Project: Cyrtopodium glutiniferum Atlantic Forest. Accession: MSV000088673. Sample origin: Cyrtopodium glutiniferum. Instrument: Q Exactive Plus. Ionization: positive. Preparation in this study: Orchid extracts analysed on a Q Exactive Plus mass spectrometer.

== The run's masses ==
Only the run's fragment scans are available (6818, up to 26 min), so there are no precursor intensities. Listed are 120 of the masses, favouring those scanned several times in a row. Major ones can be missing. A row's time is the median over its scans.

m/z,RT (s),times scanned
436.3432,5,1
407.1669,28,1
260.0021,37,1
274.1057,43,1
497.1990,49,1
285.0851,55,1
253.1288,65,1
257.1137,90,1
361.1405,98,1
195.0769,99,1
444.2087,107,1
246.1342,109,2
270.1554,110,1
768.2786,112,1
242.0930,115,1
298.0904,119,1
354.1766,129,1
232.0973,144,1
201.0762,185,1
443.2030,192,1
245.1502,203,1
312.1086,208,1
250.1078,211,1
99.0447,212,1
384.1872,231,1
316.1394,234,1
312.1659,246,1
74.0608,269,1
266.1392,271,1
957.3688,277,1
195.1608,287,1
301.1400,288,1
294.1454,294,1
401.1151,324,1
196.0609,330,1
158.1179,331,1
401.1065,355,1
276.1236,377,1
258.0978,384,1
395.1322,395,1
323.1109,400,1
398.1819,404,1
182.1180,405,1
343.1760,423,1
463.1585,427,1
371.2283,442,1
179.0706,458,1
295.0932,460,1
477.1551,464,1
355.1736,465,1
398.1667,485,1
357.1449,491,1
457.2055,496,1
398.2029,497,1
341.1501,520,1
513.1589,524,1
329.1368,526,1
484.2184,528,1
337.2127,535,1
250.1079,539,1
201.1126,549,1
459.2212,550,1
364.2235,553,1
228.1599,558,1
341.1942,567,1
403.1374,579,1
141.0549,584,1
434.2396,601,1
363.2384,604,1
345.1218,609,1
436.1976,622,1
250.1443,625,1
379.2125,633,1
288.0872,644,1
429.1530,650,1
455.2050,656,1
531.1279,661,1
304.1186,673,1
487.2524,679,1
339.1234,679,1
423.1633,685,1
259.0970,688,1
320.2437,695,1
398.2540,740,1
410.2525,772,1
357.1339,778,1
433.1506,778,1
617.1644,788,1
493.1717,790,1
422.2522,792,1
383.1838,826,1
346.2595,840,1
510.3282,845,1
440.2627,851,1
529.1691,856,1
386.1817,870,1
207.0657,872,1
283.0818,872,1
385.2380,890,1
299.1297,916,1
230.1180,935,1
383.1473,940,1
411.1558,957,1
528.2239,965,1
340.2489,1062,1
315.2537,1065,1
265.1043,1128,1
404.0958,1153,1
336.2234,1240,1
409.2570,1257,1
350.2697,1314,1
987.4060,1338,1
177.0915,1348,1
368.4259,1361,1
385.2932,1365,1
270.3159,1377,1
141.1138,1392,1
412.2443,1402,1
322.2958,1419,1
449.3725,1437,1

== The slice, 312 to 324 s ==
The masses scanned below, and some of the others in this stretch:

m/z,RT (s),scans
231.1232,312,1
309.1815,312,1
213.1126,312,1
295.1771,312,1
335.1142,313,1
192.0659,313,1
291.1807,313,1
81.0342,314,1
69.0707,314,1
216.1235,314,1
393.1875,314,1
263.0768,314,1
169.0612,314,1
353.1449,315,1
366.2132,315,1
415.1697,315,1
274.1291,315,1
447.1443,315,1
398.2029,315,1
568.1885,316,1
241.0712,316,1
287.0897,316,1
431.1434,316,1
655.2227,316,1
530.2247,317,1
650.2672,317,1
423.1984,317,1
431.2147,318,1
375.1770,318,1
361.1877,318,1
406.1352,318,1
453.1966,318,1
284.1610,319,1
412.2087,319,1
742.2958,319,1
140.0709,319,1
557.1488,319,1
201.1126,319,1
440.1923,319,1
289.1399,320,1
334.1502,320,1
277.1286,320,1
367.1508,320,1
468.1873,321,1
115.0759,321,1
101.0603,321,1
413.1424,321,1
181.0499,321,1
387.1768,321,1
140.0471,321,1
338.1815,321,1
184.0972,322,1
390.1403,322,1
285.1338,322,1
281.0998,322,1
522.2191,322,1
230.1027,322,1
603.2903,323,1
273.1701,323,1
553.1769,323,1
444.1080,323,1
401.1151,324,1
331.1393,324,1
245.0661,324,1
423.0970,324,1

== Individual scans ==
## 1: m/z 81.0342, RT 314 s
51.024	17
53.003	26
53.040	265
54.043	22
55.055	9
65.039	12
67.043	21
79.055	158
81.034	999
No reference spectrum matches. Formula: undetermined. Losses from the precursor: CO to 53.040.

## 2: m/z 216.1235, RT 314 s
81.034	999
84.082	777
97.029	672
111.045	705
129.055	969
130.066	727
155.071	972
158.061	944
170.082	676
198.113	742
Composition C10H18NO4+; not identified further.
Fragment ions: 198.113 C10H16NO3+ (loss of H2O); 170.082 C8H12NO3+ (loss of C2H6O); 155.071 C8H11O3+ (loss of C2H7NO); 130.066 C9H8N+; 129.055 C6H9O3+ (loss of C4H9NO); 111.045 C6H7O2+ (loss of C4H11NO2); 97.029 C5H5O2+ (loss of C5H13NO2); 84.082 C5H10N+ (loss of C5H8O4); 81.034 C5H5O+ (loss of C5H13NO3)

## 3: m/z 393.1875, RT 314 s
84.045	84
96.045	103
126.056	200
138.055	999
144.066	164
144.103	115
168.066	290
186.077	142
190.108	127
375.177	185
Likely formula C16H28N2O9 ([M+H]+, ion C16H29N2O9+).
Possible structures for C16H28N2O9 [M+H]+ (probability): CC(=O)NC1C(O)OC(CO)C(O)C1OC(C)C(=O)NC(C(=O)O)C(C)C (in silico): 10%; CC(=O)NC(C=O)C(OC(C)C(=O)NC(C(=O)O)C(C)C)C(O)C(O)CO (in silico): 3%; other: 87%
Fragment ions: 375.177 C16H27N2O8+ (loss of H2O); 190.108 C8H16NO4+; 186.077 C8H12NO4+; 168.066 C8H10NO3+; 144.103 C7H14NO2+; 144.066 C6H10NO3+; 138.055 C7H8NO2+; 126.056 C6H8NO2+; 96.045 C5H6NO+; 84.045 C4H6NO+

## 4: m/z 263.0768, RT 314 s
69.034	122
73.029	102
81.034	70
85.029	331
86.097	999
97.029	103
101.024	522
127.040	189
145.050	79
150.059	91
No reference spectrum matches. Formula: undetermined. Losses from the precursor: C6H10O5 to 101.024. Small ions: 127.040 C6H7O3+, 101.024 C4H5O3+, 97.029 C5H5O2+, 85.029 C4H5O2+, 81.034 C5H5O+, 73.029 C3H5O2+.

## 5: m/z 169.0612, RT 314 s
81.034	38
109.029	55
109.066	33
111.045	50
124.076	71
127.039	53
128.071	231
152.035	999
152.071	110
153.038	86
Composition C7H9N2O3+; not identified further.
Fragment ions: 152.035 C7H6NO3+ (loss of NH3); 127.039 C6H7O3+ (loss of CH2N2); 111.045 C6H7O2+ (loss of CH2N2O); 109.029 C6H5O2+ (loss of CH4N2O)

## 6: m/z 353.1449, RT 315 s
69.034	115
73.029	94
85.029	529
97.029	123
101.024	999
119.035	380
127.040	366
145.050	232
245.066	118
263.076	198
Likely formula C14H24O10 ([M+H]+, ion C14H25O10+). Class: Saccharolipids.
Fragment ions: 145.050 C6H9O4+; 127.040 C6H7O3+; 119.035 C4H7O4+; 101.024 C4H5O3+; 97.029 C5H5O2+; 85.029 C4H5O2+; 73.029 C3H5O2+; 69.034 C4H5O+

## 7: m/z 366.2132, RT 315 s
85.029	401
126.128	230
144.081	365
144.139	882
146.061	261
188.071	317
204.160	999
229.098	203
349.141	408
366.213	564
Best ion formula, uncertain: C16H32NO8+. This ion alone may not settle the call.
Fragment ions: 366.213 C16H32NO8+ (precursor); 204.160 C10H22NO3+ (loss of C6H10O5); 188.071 C11H10NO2+; 146.061 C9H8NO+; 144.139 C8H18NO+; 144.081 C10H10N+; 126.128 C8H16N+; 85.029 C4H5O2+

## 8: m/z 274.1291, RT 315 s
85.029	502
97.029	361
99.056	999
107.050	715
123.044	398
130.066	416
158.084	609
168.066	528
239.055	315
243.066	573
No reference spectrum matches. Formula: undetermined. Small ions: 123.044 C7H7O2+, 107.050 C7H7O+, 99.056 C4H7N2O+, 97.029 C5H5O2+, 85.029 C4H5O2+.

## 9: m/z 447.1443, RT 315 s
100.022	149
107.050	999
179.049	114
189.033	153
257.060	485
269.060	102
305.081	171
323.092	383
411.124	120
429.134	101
Likely formula C18H26N2O9S ([M+H]+, ion C18H27N2O9S+).
Fragment ions: 429.134 C18H25N2O8S+ (loss of H2O); 411.124 C18H23N2O7S+ (loss of 2 H2O); 323.092 C11H19N2O7S+ (loss of C7H8O2); 305.081 C11H17N2O6S+ (loss of C7H10O3); 269.060 C11H13N2O4S+ (loss of C7H14O5); 257.060 C10H13N2O4S+ (loss of C8H14O5); 189.033 C6H9N2O3S+; 179.049 C5H11N2O3S+; 107.050 C7H7O+; 100.022 C4H6NS+

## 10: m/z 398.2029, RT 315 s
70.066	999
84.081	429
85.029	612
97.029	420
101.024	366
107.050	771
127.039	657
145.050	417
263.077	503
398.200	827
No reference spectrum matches. Formula: undetermined. Small ions: 145.050 C6H9O4+, 127.039 C6H7O3+, 107.050 C7H7O+, 101.024 C4H5O3+, 97.029 C5H5O2+, 85.029 C4H5O2+, 84.081 C5H10N+. Often a marker: 84.081 (lysine or pipecolate immonium); isomers are possible.

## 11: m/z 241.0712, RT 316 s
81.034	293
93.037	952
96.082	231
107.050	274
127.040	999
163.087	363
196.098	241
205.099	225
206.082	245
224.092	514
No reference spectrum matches. Formula: undetermined. Small ions: 127.040 C6H7O3+, 107.050 C7H7O+, 81.034 C5H5O+.

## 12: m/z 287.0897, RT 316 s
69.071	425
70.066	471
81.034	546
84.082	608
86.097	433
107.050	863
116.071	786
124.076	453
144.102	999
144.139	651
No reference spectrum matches. Formula: undetermined. Small ions: 144.102 C7H14NO2+, 124.076 C7H10NO+, 116.071 C5H10NO2+, 107.050 C7H7O+, 86.097 C5H12N+, 84.082 C5H10N+, 81.034 C5H5O+, 69.071 C5H9+. Often a marker: 86.097 (leucine or isoleucine immonium), 84.082 (lysine or pipecolate immonium); isomers are possible.

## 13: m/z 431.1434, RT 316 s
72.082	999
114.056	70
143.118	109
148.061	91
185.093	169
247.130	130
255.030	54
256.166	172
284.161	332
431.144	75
Comes out with scan 3, and together they fit one molecule, C16H28N2O9, as [M+H]+ there and [M+K]+ here. So this ion is probably C16H28KN2O9+.
Fragment ions: 431.144 C16H28KN2O9+ (precursor); 247.130 C10H19N2O5+ (loss of C6H9KO4); 185.093 C8H13N2O3+; 148.061 C5H10NO4+; 143.118 C7H15N2O+; 114.056 C5H8NO2+; 72.082 C4H10N+

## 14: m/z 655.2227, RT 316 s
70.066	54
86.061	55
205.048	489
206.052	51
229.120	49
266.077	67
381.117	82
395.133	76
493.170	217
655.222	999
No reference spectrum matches. Formula: undetermined. Losses from the precursor: C6H10O5 to 493.170. Small ions: 86.061 C4H8NO+, 70.066 C4H8N+.

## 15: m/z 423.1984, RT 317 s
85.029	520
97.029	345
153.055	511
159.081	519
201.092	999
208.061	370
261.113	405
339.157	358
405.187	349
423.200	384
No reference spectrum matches. Formula: undetermined. Small ions: 153.055 C8H9O3+, 97.029 C5H5O2+, 85.029 C4H5O2+.

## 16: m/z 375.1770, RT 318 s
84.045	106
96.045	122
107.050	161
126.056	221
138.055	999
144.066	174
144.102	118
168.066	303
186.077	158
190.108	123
Appears at about the same time as scan 3, and the two masses fit one molecule, C16H28N2O9, as [M+H]+ there and [M+H-H2O]+ here. So this ion is probably C16H27N2O8+.
Fragment ions: 190.108 C8H16NO4+ (loss of C8H11NO4); 186.077 C8H12NO4+ (loss of C8H15NO4); 168.066 C8H10NO3+; 144.102 C7H14NO2+; 144.066 C6H10NO3+; 138.055 C7H8NO2+; 126.056 C6H8NO2+; 107.050 C7H7O+; 96.045 C5H6NO+; 84.045 C4H6NO+

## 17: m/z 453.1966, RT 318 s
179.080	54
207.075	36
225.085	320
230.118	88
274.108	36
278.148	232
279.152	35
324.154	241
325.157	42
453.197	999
Likely formula C18H30N4O8 ([M+Na]+, ion C18H30N4NaO8+).
Fragment ions: 453.197 C18H30N4NaO8+ (precursor); 324.154 C13H23N3NaO5+ (loss of C5H7NO3); 278.148 C12H21N3NaO3+ (loss of C6H9NO5); 230.118 C14H16NO2+; 225.085 C8H14N2NaO4+; 207.075 C8H12N2NaO3+; 179.080 C7H12N2NaO2+

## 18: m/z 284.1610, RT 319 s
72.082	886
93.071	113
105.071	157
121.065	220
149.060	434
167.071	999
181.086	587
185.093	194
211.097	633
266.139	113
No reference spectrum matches. Tentative formulas, best first: C13H22N3O4+, score 0.73. If right, neutral C13H21N3O4, [M+H]+. Assuming C13H22N3O4+: peaks explained: 211.097 C11H15O4+, 185.093 C8H13N2O3+, 181.086 C10H13O3+, 167.071 C9H11O3+, 149.060 C9H9O2+, 121.065 C8H9O+, 105.071 C8H9+, 93.071 C7H9+, 72.082 C4H10N+.

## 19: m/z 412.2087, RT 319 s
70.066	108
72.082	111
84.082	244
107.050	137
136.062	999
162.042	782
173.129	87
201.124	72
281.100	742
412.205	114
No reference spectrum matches. Formula: undetermined. Small ions: 173.129 C8H17N2O2+, 162.042 C6H4N5O+, 136.062 C5H6N5+, 107.050 C7H7O+, 84.082 C5H10N+. Often a marker: 136.062 (protonated adenine), 84.082 (lysine or pipecolate immonium); isomers are possible.

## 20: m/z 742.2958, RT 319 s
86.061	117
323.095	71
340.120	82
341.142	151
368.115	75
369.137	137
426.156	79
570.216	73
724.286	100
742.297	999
Formula C42H37F2N7O4 ([M+H]+), rings plus double bonds: 27. No structure assigned.
Fragment ions: 742.297 C42H38F2N7O4+ (precursor); 724.286 C42H36F2N7O3+ (loss of H2O); 570.216 C34H28N5O4+ (loss of C8H10F2N2); 369.137 C22H17N4O2+; 368.115 C24H14F2N2+•; 340.120 C20H14N5O+; 86.061 C4H8NO+

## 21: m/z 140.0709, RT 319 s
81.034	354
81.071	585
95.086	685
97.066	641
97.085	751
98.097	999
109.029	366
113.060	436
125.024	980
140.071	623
Composition C7H10NO2+; not identified further.
Fragment ions: 140.071 C7H10NO2+ (precursor); 113.060 C6H9O2+ (loss of HCN); 109.029 C6H5O2+ (loss of CH5N); 97.066 C6H9O+ (loss of HNCO); 81.071 C6H9+ (loss of CHNO2); 81.034 C5H5O+ (loss of C2H5NO)

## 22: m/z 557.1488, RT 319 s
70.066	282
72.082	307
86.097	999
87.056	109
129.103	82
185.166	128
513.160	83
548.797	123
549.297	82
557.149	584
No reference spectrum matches. Formula: undetermined. Small ions: 129.103 C6H13N2O+, 87.056 C3H7N2O+, 86.097 C5H12N+, 72.082 C4H10N+, 70.066 C4H8N+. Often a marker: 86.097 (leucine or isoleucine immonium), 70.066 (proline immonium); isomers are possible.

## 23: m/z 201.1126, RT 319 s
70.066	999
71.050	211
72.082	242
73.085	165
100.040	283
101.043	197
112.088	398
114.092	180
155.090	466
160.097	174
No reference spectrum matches. Formula: undetermined. Small ions: 112.088 C5H10N3+, 71.050 C4H7O+.

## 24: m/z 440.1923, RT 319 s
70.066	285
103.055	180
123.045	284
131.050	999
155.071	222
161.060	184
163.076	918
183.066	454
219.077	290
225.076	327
Composition C21H30NO9+; not identified further.
Fragment ions: 225.076 C11H13O5+; 183.066 C9H11O4+; 163.076 C10H11O2+; 161.060 C10H9O2+; 155.071 C8H11O3+; 131.050 C9H7O+; 123.045 C7H7O2+; 103.055 C8H7+

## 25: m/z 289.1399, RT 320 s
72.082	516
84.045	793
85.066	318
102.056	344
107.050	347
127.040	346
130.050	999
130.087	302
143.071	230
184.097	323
Likely formula C12H20N2O6 ([M+H]+, ion C12H21N2O6+).
Fragment ions: 184.097 C9H14NO3+ (loss of C3H7NO3); 143.071 C7H11O3+ (loss of C5H10N2O3); 130.087 C6H12NO2+ (loss of C6H9NO4); 130.050 C5H8NO3+ (loss of C7H13NO3); 127.040 C6H7O3+ (loss of C6H14N2O3); 107.050 C7H7O+ (loss of C5H14N2O5); 102.056 C4H8NO2+ (loss of C8H13NO4); 85.066 C5H9O+; 84.045 C4H6NO+; 72.082 C4H10N+

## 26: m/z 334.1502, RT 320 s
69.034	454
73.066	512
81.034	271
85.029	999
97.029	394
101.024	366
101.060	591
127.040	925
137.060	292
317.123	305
Likely formula C14H20O8 ([M+NH4]+, ion C14H24NO8+).
Fragment ions: 137.060 C8H9O2+ (loss of C6H15NO6); 127.040 C6H7O3+; 101.060 C5H9O2+; 101.024 C4H5O3+; 97.029 C5H5O2+; 85.029 C4H5O2+; 81.034 C5H5O+; 73.066 C4H9O+; 69.034 C4H5O+

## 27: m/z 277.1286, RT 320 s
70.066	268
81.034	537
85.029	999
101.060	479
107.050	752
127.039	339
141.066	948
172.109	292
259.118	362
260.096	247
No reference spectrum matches. Formula: undetermined. Losses from the precursor: H2O to 259.118. Small ions: 172.109 C7H14N3O2+, 141.066 C6H9N2O2+, 127.039 C6H7O3+, 101.060 C5H9O2+, 85.029 C4H5O2+, 81.034 C5H5O+, 70.066 C4H8N+. Often a marker: 70.066 (proline immonium); isomers are possible.

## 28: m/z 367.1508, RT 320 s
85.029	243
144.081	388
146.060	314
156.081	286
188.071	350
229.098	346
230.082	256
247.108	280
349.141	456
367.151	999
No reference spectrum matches. Tentative formulas, best first: C17H23N2O7+, score 0.96. If right, neutral C17H22N2O7, [M+H]+. Assuming C17H23N2O7+: assigned product ions: 349.141 C17H21N2O6+, 247.108 C13H15N2O3+, 230.082 C13H12NO3+, 229.098 C13H13N2O2+, 188.071 C11H10NO2+, 156.081 C11H10N+, 146.060 C9H8NO+, 144.081 C10H10N+, 85.029 C4H5O2+. Losses from the precursor: H2O to 349.141.

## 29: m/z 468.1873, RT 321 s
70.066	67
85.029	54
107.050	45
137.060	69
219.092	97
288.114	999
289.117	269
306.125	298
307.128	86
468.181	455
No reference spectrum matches. Formula: undetermined. Small ions: 137.060 C8H9O2+, 85.029 C4H5O2+, 70.066 C4H8N+.

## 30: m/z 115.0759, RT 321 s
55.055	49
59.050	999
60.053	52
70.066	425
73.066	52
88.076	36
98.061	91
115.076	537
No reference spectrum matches. Formula: undetermined. Small ions: 73.066 C4H9O+.

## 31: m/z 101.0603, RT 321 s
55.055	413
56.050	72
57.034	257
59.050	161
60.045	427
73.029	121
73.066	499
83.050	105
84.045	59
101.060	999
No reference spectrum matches. Formula: undetermined. Losses from the precursor: CO to 73.066, C2H4 to 73.029, C2H2O to 59.050, CH2O2 to 55.055. Small ions: 83.050 C5H7O+, 73.066 C4H9O+.

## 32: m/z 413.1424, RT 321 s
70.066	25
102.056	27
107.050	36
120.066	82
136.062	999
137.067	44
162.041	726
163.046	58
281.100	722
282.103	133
[M+H]+, C15H20N6O8, CC(O)C(NC(=O)Nc1ncnc2c1ncn2C1OC(CO)C(O)C1O)C(=O)O, N6-Threonylcarbamoyladenosine [level 2] A positional isomer or stereoisomer could give the same spectrum.
Fragment ions: 281.100 C10H13N6O4+ from *n1cnc2c(NC(=O)NC(C(=O)O)C(C)O)ncnc21; 136.062 C5H6N5+ protonated adenine; 120.066 C4H10NO3+ from *NC(C(=O)O)C(C)O; 102.056 C4H8NO2+

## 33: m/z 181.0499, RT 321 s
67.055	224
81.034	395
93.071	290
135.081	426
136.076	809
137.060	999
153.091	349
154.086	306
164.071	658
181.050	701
Best ion formula, uncertain: C9H9O4+.

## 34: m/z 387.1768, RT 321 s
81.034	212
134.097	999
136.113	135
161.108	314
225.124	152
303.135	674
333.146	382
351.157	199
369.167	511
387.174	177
Best ion formula, uncertain: C17H27N2O8+.
Fragment ions: 387.174 C17H27N2O8+ (precursor); 369.167 C17H25N2O7+ (loss of H2O); 351.157 C17H23N2O6+ (loss of 2 H2O); 333.146 C17H21N2O5+ (loss of 3 H2O); 303.135 C16H19N2O4+; 225.124 C11H17N2O3+ (loss of C6H10O5); 161.108 C10H13N2+; 136.113 C9H14N+; 134.097 C9H12N+; 81.034 C5H5O+

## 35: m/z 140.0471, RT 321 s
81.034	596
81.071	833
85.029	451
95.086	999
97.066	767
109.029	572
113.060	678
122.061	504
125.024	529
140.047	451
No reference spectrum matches. Formula: undetermined. Small ions: 125.024 C6H5O3+, 109.029 C6H5O2+, 85.029 C4H5O2+, 81.034 C5H5O+.

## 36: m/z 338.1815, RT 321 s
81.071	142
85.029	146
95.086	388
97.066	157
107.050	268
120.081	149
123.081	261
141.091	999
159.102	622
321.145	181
Likely formula C14H24O8 ([M+NH4]+, ion C14H28NO8+).
Fragment ions: 159.102 C8H15O3+ (loss of C6H13NO5); 141.091 C8H13O2+ (loss of C6H15NO6); 123.081 C8H11O+; 107.050 C7H7O+; 97.066 C6H9O+; 95.086 C7H11+; 85.029 C4H5O2+; 81.071 C6H9+

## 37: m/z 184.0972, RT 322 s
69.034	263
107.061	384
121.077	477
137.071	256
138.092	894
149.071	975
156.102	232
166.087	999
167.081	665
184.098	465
Composition C9H14NO3+; not identified further. This ion alone may not settle the call.
Fragment ions: 184.098 C9H14NO3+ (precursor); 166.087 C9H12NO2+ (loss of H2O); 156.102 C8H14NO2+ (loss of CO); 138.092 C8H12NO+ (loss of CH2O2); 69.034 C4H5O+ (loss of C5H9NO2)

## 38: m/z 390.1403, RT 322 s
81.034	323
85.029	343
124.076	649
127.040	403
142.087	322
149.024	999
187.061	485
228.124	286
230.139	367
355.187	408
Best ion formula, uncertain: C16H24NO10+.
Fragment ions: 230.139 C11H20NO4+ (loss of C5H4O6); 228.124 C11H18NO4+ (loss of C5H6O6); 187.061 C8H11O5+; 149.024 C8H5O3+; 127.040 C6H7O3+; 85.029 C4H5O2+; 81.034 C5H5O+

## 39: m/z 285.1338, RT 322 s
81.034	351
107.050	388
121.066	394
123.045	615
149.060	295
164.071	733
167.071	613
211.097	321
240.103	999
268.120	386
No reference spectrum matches. Formula: undetermined. Small ions: 123.045 C7H7O2+, 121.066 C8H9O+, 107.050 C7H7O+, 81.034 C5H5O+.

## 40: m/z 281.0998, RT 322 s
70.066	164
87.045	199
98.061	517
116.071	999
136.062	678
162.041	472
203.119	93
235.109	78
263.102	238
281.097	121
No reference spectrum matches. Tentative formulas, best first: C10H13N6O4+, score 0.67. If right, neutral C10H12N6O4, [M+H]+. Assuming C10H13N6O4+: peaks explained: 162.041 C6H4N5O+, 116.071 C5H10NO2+, 98.061 C5H8NO+, 87.045 C4H7O2+, 70.066 C4H8N+.

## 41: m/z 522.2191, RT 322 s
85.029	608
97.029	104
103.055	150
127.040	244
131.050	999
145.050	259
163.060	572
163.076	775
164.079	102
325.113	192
[M+NH4]+ of C22H32O13; a weak lead is COc1cc(C=CCO)ccc1OC1OC(COC2OC(CO)C(O)C(O)C2O)C(O)C(O)C1O or something close to it.
Fragment ions: 163.076 C10H11O2+; 163.060 C6H11O5+; 145.050 C6H9O4+; 131.050 C9H7O+; 127.040 C6H7O3+; 103.055 C8H7+; 97.029 C5H5O2+; 85.029 C4H5O2+

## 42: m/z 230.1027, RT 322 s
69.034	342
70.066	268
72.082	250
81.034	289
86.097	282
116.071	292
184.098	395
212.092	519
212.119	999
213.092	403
Composition C10H16NO5+; not identified further. A better scan would help confirm this.
Fragment ions: 212.092 C10H14NO4+ (loss of H2O); 184.098 C9H14NO3+ (loss of CH2O2); 116.071 C5H10NO2+ (loss of C5H6O3); 86.097 C5H12N+ (loss of C5H4O5); 81.034 C5H5O+ (loss of C5H11NO4); 72.082 C4H10N+ (loss of C6H6O5); 70.066 C4H8N+ (loss of C6H8O5); 69.034 C4H5O+ (loss of C6H11NO4)

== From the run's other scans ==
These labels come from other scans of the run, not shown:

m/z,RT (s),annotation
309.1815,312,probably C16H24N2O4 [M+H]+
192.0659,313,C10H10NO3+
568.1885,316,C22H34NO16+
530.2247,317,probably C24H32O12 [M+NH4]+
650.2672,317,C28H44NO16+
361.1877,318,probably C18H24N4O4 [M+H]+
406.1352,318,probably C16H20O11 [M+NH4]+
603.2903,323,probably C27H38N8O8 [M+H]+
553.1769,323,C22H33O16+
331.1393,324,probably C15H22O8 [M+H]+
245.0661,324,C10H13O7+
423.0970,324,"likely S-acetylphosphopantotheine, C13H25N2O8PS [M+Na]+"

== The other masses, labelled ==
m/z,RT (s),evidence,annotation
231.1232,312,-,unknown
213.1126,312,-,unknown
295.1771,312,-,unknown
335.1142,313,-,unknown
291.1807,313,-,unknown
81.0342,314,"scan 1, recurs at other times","unknown (perhaps background, or a peak's tail)"
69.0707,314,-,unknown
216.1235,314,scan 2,C10H18NO4+
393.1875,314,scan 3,probably C16H28N2O9 [M+H]+
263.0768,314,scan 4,unknown
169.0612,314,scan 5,C7H9N2O3+
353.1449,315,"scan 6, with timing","probably C14H24O10 [M+H]+, though it may just be [M+2Na-H]+ of the molecule that gives 309.1815 (C16H24N2O4)"
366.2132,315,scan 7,tentatively C16H32NO8+
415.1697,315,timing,probably [M+Na]+ of the molecule that gives 393.1875 (C16H28N2O9)
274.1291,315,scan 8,unknown
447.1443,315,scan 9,probably C18H26N2O9S [M+H]+
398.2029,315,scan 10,unknown
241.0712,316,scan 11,unknown
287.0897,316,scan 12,unknown
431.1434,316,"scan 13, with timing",probably [M+K]+ of the molecule that gives 393.1875 (C16H28N2O9)
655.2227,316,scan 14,unknown
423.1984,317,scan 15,unknown
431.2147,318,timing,probably [M+H]+ of the molecule that gives 453.1966 (C18H30N4O8)
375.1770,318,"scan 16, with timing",probably [M+H-H2O]+ of the molecule that gives 393.1875 (C16H28N2O9)
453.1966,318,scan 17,probably C18H30N4O8 [M+Na]+
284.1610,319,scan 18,unknown
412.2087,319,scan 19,unknown
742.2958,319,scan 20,probably C42H37F2N7O4 [M+H]+
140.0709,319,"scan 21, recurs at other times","C7H10NO2+ (perhaps background, or a peak's tail)"
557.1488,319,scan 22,unknown
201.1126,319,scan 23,unknown
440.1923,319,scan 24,C21H30NO9+
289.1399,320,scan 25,probably C12H20N2O6 [M+H]+
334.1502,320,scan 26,probably C14H20O8 [M+NH4]+
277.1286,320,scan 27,unknown
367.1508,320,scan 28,unknown
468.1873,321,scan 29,unknown
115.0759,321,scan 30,unknown
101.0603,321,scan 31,unknown
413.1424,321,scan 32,"putatively N6-Threonylcarbamoyladenosine, C15H20N6O8 [M+H]+"
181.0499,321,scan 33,tentatively C9H9O4+
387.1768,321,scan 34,tentatively C17H27N2O8+
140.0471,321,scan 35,unknown
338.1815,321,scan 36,probably C14H24O8 [M+NH4]+
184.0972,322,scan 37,probably C9H14NO3+
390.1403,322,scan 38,tentatively C16H24NO10+
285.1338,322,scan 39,unknown
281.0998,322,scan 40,unknown
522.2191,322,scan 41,"tentatively COc1cc(C=CCO)ccc1OC1OC(COC2OC(CO)C(O)C(O)C2O)C(O)C(O)C1O or an isomer, C22H32O13 [M+NH4]+"
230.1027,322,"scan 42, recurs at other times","probably C10H16NO5+ (perhaps background, or a peak's tail)"
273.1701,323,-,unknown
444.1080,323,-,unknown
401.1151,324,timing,probably [M+H]+ of the molecule that gives 423.0970 (likely S-acetylphosphopantotheine)

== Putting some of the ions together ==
- At 314 s, 4 masses probably come from one molecule, C16H28N2O9: 393.1875 [M+H]+, 415.1697 [M+Na]+, 431.1434 [M+K]+ and 375.1770 [M+H-H2O]+.
- At 318 s, 2 masses probably come from one molecule, C18H30N4O8: 453.1966 [M+Na]+ and 431.2147 [M+H]+.
- At 324 s, 2 masses probably come from one molecule, likely S-acetylphosphopantotheine (C13H25N2O8PS): 423.0970 [M+Na]+ and 401.1151 [M+H]+.